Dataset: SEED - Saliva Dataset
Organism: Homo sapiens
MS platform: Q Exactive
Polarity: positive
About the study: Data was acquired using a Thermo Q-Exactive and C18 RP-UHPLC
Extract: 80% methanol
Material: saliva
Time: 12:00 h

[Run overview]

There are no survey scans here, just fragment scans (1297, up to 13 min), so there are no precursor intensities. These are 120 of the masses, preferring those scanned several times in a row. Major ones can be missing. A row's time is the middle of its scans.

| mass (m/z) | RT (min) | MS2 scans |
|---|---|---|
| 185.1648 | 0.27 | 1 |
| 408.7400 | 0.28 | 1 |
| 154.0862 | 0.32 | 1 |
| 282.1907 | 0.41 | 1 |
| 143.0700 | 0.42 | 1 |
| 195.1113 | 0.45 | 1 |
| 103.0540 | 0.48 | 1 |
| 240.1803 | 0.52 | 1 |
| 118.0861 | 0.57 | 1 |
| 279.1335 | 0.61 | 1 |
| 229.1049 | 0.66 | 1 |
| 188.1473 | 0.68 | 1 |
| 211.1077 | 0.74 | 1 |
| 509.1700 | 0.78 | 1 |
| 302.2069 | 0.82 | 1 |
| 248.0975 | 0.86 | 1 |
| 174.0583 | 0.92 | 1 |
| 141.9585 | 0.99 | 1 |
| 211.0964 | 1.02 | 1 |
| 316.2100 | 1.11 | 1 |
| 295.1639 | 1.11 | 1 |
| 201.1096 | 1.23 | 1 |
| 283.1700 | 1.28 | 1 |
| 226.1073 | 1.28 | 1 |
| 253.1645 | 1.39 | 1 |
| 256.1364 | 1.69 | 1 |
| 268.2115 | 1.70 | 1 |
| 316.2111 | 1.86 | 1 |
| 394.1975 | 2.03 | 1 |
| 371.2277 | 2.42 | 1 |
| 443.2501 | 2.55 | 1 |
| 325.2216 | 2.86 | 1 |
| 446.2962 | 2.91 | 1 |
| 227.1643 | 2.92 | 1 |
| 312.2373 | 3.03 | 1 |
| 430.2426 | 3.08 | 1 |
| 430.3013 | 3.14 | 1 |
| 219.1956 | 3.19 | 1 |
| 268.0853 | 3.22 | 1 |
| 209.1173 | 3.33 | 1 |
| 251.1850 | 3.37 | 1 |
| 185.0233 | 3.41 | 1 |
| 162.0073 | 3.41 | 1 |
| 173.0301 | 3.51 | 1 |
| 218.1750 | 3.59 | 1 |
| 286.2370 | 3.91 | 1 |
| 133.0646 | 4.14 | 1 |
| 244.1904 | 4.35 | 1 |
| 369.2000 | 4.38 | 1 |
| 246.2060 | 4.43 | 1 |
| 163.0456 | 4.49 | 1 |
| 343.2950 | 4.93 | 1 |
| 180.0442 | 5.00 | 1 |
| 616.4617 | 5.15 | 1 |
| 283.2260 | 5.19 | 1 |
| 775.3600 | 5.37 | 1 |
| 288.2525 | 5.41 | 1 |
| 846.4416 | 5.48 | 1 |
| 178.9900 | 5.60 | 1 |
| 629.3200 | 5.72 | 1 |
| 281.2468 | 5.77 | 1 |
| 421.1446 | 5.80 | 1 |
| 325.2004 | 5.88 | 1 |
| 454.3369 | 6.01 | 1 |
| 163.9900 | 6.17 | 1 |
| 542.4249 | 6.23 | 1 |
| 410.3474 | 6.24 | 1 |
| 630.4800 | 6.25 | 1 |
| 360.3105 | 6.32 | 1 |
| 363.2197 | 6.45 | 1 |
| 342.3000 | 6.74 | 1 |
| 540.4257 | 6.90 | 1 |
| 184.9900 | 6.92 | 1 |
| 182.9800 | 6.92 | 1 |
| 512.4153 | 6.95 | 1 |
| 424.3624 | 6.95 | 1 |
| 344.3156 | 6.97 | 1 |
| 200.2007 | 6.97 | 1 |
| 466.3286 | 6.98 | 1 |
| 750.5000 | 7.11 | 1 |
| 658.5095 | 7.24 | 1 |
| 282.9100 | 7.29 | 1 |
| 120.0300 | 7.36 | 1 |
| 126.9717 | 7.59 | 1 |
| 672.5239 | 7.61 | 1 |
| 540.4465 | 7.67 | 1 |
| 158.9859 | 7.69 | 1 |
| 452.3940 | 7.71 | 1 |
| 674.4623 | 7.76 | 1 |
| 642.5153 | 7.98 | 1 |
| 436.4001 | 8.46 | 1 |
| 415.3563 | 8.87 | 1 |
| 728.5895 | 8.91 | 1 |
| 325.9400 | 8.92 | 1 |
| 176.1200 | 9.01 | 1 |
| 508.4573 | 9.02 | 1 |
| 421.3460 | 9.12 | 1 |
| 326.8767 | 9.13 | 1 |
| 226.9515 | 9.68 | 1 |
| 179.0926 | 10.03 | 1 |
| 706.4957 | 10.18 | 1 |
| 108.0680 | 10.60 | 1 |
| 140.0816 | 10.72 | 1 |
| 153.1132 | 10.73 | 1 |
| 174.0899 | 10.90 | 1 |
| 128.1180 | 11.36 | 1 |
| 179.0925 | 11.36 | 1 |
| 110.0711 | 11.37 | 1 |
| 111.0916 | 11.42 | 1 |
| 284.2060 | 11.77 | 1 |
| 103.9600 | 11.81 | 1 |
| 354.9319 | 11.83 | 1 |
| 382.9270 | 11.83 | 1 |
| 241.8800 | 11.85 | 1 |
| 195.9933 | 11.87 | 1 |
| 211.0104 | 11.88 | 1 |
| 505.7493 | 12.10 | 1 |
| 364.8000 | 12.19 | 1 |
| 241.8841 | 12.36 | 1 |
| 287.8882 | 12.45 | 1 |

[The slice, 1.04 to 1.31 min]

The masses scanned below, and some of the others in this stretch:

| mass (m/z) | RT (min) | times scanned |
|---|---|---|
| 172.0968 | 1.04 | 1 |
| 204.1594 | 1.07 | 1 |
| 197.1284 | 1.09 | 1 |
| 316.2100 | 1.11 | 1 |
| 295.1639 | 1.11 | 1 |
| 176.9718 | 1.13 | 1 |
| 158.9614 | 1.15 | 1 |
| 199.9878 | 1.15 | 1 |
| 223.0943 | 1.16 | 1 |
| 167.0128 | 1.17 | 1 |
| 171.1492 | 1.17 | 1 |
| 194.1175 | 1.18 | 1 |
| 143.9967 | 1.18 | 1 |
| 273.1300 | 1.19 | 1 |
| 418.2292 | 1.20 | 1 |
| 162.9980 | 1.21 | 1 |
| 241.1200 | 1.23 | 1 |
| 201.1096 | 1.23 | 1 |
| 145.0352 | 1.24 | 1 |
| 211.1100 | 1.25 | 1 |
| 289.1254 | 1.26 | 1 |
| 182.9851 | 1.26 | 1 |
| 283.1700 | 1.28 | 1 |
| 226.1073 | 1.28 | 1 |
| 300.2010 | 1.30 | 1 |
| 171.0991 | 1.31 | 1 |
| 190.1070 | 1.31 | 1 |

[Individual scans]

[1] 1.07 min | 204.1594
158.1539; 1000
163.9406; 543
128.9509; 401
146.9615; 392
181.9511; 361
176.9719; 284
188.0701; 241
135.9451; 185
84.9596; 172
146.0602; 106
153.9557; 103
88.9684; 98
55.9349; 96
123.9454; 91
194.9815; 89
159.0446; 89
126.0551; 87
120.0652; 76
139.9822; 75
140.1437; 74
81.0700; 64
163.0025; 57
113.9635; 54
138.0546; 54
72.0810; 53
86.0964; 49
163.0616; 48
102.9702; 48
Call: Likely formula C10H21NO3 ([M+H]+, ion C10H22NO3+). Some main peaks are unassigned, so the spectrum may be mixed.

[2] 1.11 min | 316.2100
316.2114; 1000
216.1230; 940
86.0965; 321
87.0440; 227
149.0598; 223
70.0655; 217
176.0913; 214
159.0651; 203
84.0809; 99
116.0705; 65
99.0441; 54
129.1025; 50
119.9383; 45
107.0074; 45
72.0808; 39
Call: Likely formula C16H29NO5 ([M+H]+, ion C16H30NO5+). (p = 0.88).
Peaks:
- m/z 316.2114 C16H30NO5+ precursor
- m/z 216.1230 C10H18NO4+
- m/z 176.0913 C7H14NO4+
- m/z 159.0651 C7H11O4+
- m/z 149.0598 C9H9O2+
- m/z 116.0705 C5H10NO2+
- m/z 99.0441 C5H7O2+
- m/z 87.0440 C4H7O2+
- m/z 86.0965 C5H12N+
- m/z 84.0809 C5H10N+
- m/z 72.0808 C4H10N+
- m/z 70.0655 C4H8N+
Candidates for C16H29NO5 [M+H]+, with the chance of each:
- COC(=O)CCC(=O)OCCN1C(C)(C)CC(O)CC1(C)C (50%)
- C=C(CC(=O)OC)OOCCN1C(C)(C)CC(O)CC1(C)C (10%)
- other (40%)

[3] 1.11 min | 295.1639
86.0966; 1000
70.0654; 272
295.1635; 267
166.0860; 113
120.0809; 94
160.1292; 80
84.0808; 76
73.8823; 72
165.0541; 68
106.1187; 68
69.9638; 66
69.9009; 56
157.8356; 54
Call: Tentatively H-Leu-Tyr-OH, CC(C)CC(N)C(=O)NC(Cc1ccc(O)cc1)C(=O)O or a related isomer (C15H22N2O4, [M+H]+). (p = 0.58). Likely class: Carboxylic acids and derivatives.
Peaks:
- m/z 295.1635 C15H23N2O4+ precursor
- m/z 166.0860 C9H12NO2+
- m/z 165.0541 C9H9O3+
- m/z 120.0809 C8H10N+
- m/z 86.0966 C5H12N+
- m/z 84.0808 C5H10N+
- m/z 70.0654 C4H8N+
Candidates for C15H22N2O4 [M+H]+, with the chance of each:
- H-Leu-Tyr-OH, CC(C)CC(N)C(=O)NC(Cc1ccc(O)cc1)C(=O)O (36%)
- Ile-Tyr, CCC(C)C(N)C(=O)NC(Cc1ccc(O)cc1)C(=O)O (7%)
- CC(C)CC(N)C(=O)OC(=O)C(N)Cc1ccc(O)cc1 (5%)
- other (52%)

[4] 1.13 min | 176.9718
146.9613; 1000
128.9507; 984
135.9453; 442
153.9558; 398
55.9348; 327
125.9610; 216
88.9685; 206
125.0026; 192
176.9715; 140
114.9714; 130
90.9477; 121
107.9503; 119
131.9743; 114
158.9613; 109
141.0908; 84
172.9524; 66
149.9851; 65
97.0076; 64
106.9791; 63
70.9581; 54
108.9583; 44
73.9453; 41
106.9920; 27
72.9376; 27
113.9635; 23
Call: Reads as inorganic or metal-containing ion. (p = 0.80)

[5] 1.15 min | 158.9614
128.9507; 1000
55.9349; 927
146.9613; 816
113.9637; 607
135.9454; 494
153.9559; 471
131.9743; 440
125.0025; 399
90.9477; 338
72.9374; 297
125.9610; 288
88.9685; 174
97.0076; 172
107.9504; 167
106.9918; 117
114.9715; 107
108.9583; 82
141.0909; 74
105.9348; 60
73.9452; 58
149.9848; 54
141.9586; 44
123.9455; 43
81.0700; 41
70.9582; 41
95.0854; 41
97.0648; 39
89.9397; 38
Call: Reads as salt cluster ion. (p = 0.80)

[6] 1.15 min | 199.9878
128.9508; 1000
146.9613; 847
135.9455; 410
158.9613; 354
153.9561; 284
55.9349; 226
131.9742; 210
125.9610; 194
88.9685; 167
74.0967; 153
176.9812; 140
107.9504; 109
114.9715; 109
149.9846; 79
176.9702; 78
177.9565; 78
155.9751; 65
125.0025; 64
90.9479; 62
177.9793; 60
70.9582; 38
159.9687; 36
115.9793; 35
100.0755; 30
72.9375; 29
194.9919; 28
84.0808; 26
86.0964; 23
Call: Reads as inorganic or metal-containing ion. (p = 0.80)

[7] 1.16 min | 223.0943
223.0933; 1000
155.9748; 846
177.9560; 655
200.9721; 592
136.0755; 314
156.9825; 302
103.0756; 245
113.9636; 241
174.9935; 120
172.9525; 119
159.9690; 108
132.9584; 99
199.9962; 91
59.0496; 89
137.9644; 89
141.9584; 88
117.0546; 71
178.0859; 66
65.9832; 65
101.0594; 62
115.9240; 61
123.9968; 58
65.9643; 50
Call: Best ion formula, uncertain: C10H16NaO4+. Another ion of the same compound would help confirm this. Some main peaks are unassigned, so the spectrum may be mixed.

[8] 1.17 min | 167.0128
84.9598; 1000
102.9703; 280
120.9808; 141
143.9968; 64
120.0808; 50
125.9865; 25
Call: Reads as inorganic or metal-containing ion. (p = 0.80)

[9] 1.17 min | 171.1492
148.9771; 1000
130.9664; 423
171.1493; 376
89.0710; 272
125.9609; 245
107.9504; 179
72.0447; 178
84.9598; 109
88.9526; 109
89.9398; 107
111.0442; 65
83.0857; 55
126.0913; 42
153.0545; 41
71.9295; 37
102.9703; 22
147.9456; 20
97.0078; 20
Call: Best ion formula, uncertain: C9H19N2O+. Some main peaks are unassigned, so the spectrum may be mixed.

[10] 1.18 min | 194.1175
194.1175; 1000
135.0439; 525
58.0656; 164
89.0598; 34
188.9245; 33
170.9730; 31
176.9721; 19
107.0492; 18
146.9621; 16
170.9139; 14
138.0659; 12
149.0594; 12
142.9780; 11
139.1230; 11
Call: [M]+ of C11H16NO2; best candidate, uncertain: (4-carboxyphenyl)methyl-trimethylazanium, C[N+](C)(C)Cc1ccc(C(=O)O)cc1. (p = 0.56).
Peaks:
- m/z 194.1175 C11H16NO2+ precursor
- m/z 135.0439 C8H7O2+ (C3H9N lost)
- m/z 58.0656 C3H8N+
Candidates for C11H16NO2 [M]+, with the chance of each:
- (4-carboxyphenyl)methyl-trimethylazanium, C[N+](C)(C)Cc1ccc(C(=O)O)cc1 (56%)
- (3-carboxyphenyl)methyl-trimethylazanium, C[N+](C)(C)Cc1cccc(C(=O)O)c1 (6%)
- other (38%)

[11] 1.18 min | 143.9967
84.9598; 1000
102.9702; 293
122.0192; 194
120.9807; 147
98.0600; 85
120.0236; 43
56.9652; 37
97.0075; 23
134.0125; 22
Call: Reads as inorganic or metal-containing ion. (p = 0.80)

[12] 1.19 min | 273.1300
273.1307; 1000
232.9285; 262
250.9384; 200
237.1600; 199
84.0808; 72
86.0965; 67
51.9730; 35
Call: Reads as inorganic or metal-containing ion. A better scan would help confirm this. (p = 0.78)

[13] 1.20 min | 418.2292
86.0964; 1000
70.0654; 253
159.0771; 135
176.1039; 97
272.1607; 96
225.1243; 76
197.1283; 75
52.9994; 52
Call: Likely formula C17H31N5O7 ([M+H]+, ion C17H32N5O7+). (p = 0.98).
Peaks:
- m/z 272.1607 C12H22N3O4+
- m/z 225.1243 C11H17N2O3+
- m/z 197.1283 C10H17N2O2+
- m/z 159.0771 C6H11N2O3+
- m/z 86.0964 C5H12N+
- m/z 70.0654 C4H8N+

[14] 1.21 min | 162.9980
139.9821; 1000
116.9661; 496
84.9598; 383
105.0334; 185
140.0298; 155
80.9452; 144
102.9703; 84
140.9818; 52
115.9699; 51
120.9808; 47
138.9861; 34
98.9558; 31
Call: Reads as inorganic or metal-containing ion. A better scan would help confirm this. (p = 0.78)

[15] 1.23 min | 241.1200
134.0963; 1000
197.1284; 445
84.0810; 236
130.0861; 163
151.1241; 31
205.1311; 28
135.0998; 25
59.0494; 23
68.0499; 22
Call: Low-mass fragments fit 134.0963 C9H12N+, 130.0861 C6H12NO2+, 84.0810 C5H10N+. Formula: undetermined. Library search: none.

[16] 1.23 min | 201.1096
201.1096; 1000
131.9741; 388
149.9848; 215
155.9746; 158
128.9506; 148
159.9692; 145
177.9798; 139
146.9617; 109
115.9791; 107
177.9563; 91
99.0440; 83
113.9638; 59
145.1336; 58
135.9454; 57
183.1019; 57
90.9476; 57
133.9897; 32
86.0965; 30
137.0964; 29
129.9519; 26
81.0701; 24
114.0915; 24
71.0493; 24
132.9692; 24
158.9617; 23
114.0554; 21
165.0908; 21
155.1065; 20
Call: Reads as inorganic or metal-containing ion. (p = 0.80)

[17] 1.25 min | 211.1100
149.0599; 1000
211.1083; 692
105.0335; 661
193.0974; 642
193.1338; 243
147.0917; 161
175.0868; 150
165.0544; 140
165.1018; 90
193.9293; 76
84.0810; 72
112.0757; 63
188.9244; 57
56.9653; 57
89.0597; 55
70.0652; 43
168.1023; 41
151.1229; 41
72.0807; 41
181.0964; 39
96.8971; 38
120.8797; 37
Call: Best ion formula, uncertain: C10H15N2O3+. (p = 0.85).
Peaks:
- m/z 211.1083 C10H15N2O3+ precursor
- m/z 193.0974 C10H13N2O2+ (H2O lost)
- m/z 175.0868 C10H11N2O+ (2 H2O lost)
- m/z 168.1023 C9H14NO2+ (HNCO lost)
- m/z 165.1018 C9H13N2O+ (CH2O2 lost)
- m/z 165.0544 C9H9O3+ (CH6N2 lost)
- m/z 149.0599 C9H9O2+ (CH6N2O lost)
- m/z 147.0917 C9H11N2+ (CH2O2 + H2O lost)
- m/z 112.0757 C6H10NO+ (C4H5NO2 lost)
- m/z 105.0335 C7H5O+
- m/z 89.0597 C4H9O2+
- m/z 84.0810 C5H10N+
- m/z 72.0807 C4H10N+
- m/z 70.0652 C4H8N+

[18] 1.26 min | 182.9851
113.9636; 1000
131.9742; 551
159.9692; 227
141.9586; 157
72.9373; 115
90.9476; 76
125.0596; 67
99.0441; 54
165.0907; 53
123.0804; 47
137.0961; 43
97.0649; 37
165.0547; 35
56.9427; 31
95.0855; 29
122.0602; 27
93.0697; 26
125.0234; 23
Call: Reads as inorganic or metal-containing ion. (p = 0.80)

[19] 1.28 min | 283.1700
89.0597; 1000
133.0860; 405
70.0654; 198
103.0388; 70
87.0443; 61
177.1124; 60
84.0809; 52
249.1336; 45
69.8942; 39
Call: Low-mass fragments fit 133.0860 C6H13O3+, 89.0597 C4H9O2+, 87.0443 C4H7O2+, 84.0809 C5H10N+, 70.0654 C4H8N+. Formula: undetermined. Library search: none.

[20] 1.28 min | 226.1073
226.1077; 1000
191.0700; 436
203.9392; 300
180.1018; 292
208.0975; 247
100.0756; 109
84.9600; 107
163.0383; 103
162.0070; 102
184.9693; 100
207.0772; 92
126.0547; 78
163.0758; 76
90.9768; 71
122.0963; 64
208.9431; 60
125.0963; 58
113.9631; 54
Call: Composition C11H16NO4+; not identified further. (p = 0.99).
Peaks:
- m/z 226.1077 C11H16NO4+ precursor
- m/z 208.0975 C11H14NO3+ (H2O lost)
- m/z 191.0700 C11H11O3+ (H2O + NH3 lost)
- m/z 180.1018 C10H14NO2+ (CH2O2 lost)
- m/z 163.0758 C10H11O2+ (CH5NO2 lost)
- m/z 163.0383 C9H7O3+
- m/z 126.0547 C6H8NO2+
- m/z 125.0963 C8H13O+
- m/z 122.0963 C8H12N+
- m/z 100.0756 C5H10NO+

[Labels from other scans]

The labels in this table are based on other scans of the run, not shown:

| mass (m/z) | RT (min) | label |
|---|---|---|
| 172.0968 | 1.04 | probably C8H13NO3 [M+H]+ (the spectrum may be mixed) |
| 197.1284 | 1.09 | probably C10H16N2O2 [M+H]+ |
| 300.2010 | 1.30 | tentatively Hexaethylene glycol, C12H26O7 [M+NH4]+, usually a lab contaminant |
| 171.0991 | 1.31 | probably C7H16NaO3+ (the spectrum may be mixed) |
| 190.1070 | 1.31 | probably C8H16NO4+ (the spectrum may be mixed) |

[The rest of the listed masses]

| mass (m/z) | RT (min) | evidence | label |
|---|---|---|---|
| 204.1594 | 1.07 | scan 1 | probably C10H21NO3 [M+H]+ (the spectrum may be mixed) |
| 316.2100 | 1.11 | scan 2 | probably C16H29NO5 [M+H]+ |
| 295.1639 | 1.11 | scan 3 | tentatively H-Leu-Tyr-OH or an isomer, C15H22N2O4 [M+H]+ |
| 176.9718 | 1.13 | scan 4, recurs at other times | probably an inorganic or metal-containing ion (perhaps background, or a peak's tail) |
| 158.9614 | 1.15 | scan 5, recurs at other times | probably a salt cluster ion (perhaps background, or a peak's tail) |
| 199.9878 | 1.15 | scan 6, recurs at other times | probably an inorganic or metal-containing ion (perhaps background, or a peak's tail) |
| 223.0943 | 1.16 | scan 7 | tentatively C10H16NaO4+ (the spectrum may be mixed) |
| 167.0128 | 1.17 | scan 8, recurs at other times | probably an inorganic or metal-containing ion (perhaps background, or a peak's tail) |
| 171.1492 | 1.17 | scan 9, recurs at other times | tentatively C9H19N2O+ (the spectrum may be mixed) (perhaps background, or a peak's tail) |
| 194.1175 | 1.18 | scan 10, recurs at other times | tentatively (4-carboxyphenyl)methyl-trimethylazanium, C11H16NO2 [M]+, usually a lab contaminant (perhaps background, or a peak's tail) |
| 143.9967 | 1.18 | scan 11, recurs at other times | probably an inorganic or metal-containing ion (perhaps background, or a peak's tail) |
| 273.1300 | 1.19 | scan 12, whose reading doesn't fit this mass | no label |
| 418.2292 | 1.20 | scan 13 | probably C17H31N5O7 [M+H]+ |
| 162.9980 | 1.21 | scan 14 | probably an inorganic or metal-containing ion |
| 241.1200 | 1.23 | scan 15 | no label |
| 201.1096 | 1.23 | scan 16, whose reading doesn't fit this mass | no label |
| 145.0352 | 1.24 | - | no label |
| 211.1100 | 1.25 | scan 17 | tentatively C10H15N2O3+ |
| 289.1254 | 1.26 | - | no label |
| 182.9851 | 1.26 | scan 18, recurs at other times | probably an inorganic or metal-containing ion (perhaps background, or a peak's tail) |
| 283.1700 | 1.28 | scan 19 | no label |
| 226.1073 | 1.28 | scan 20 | C11H16NO4+ |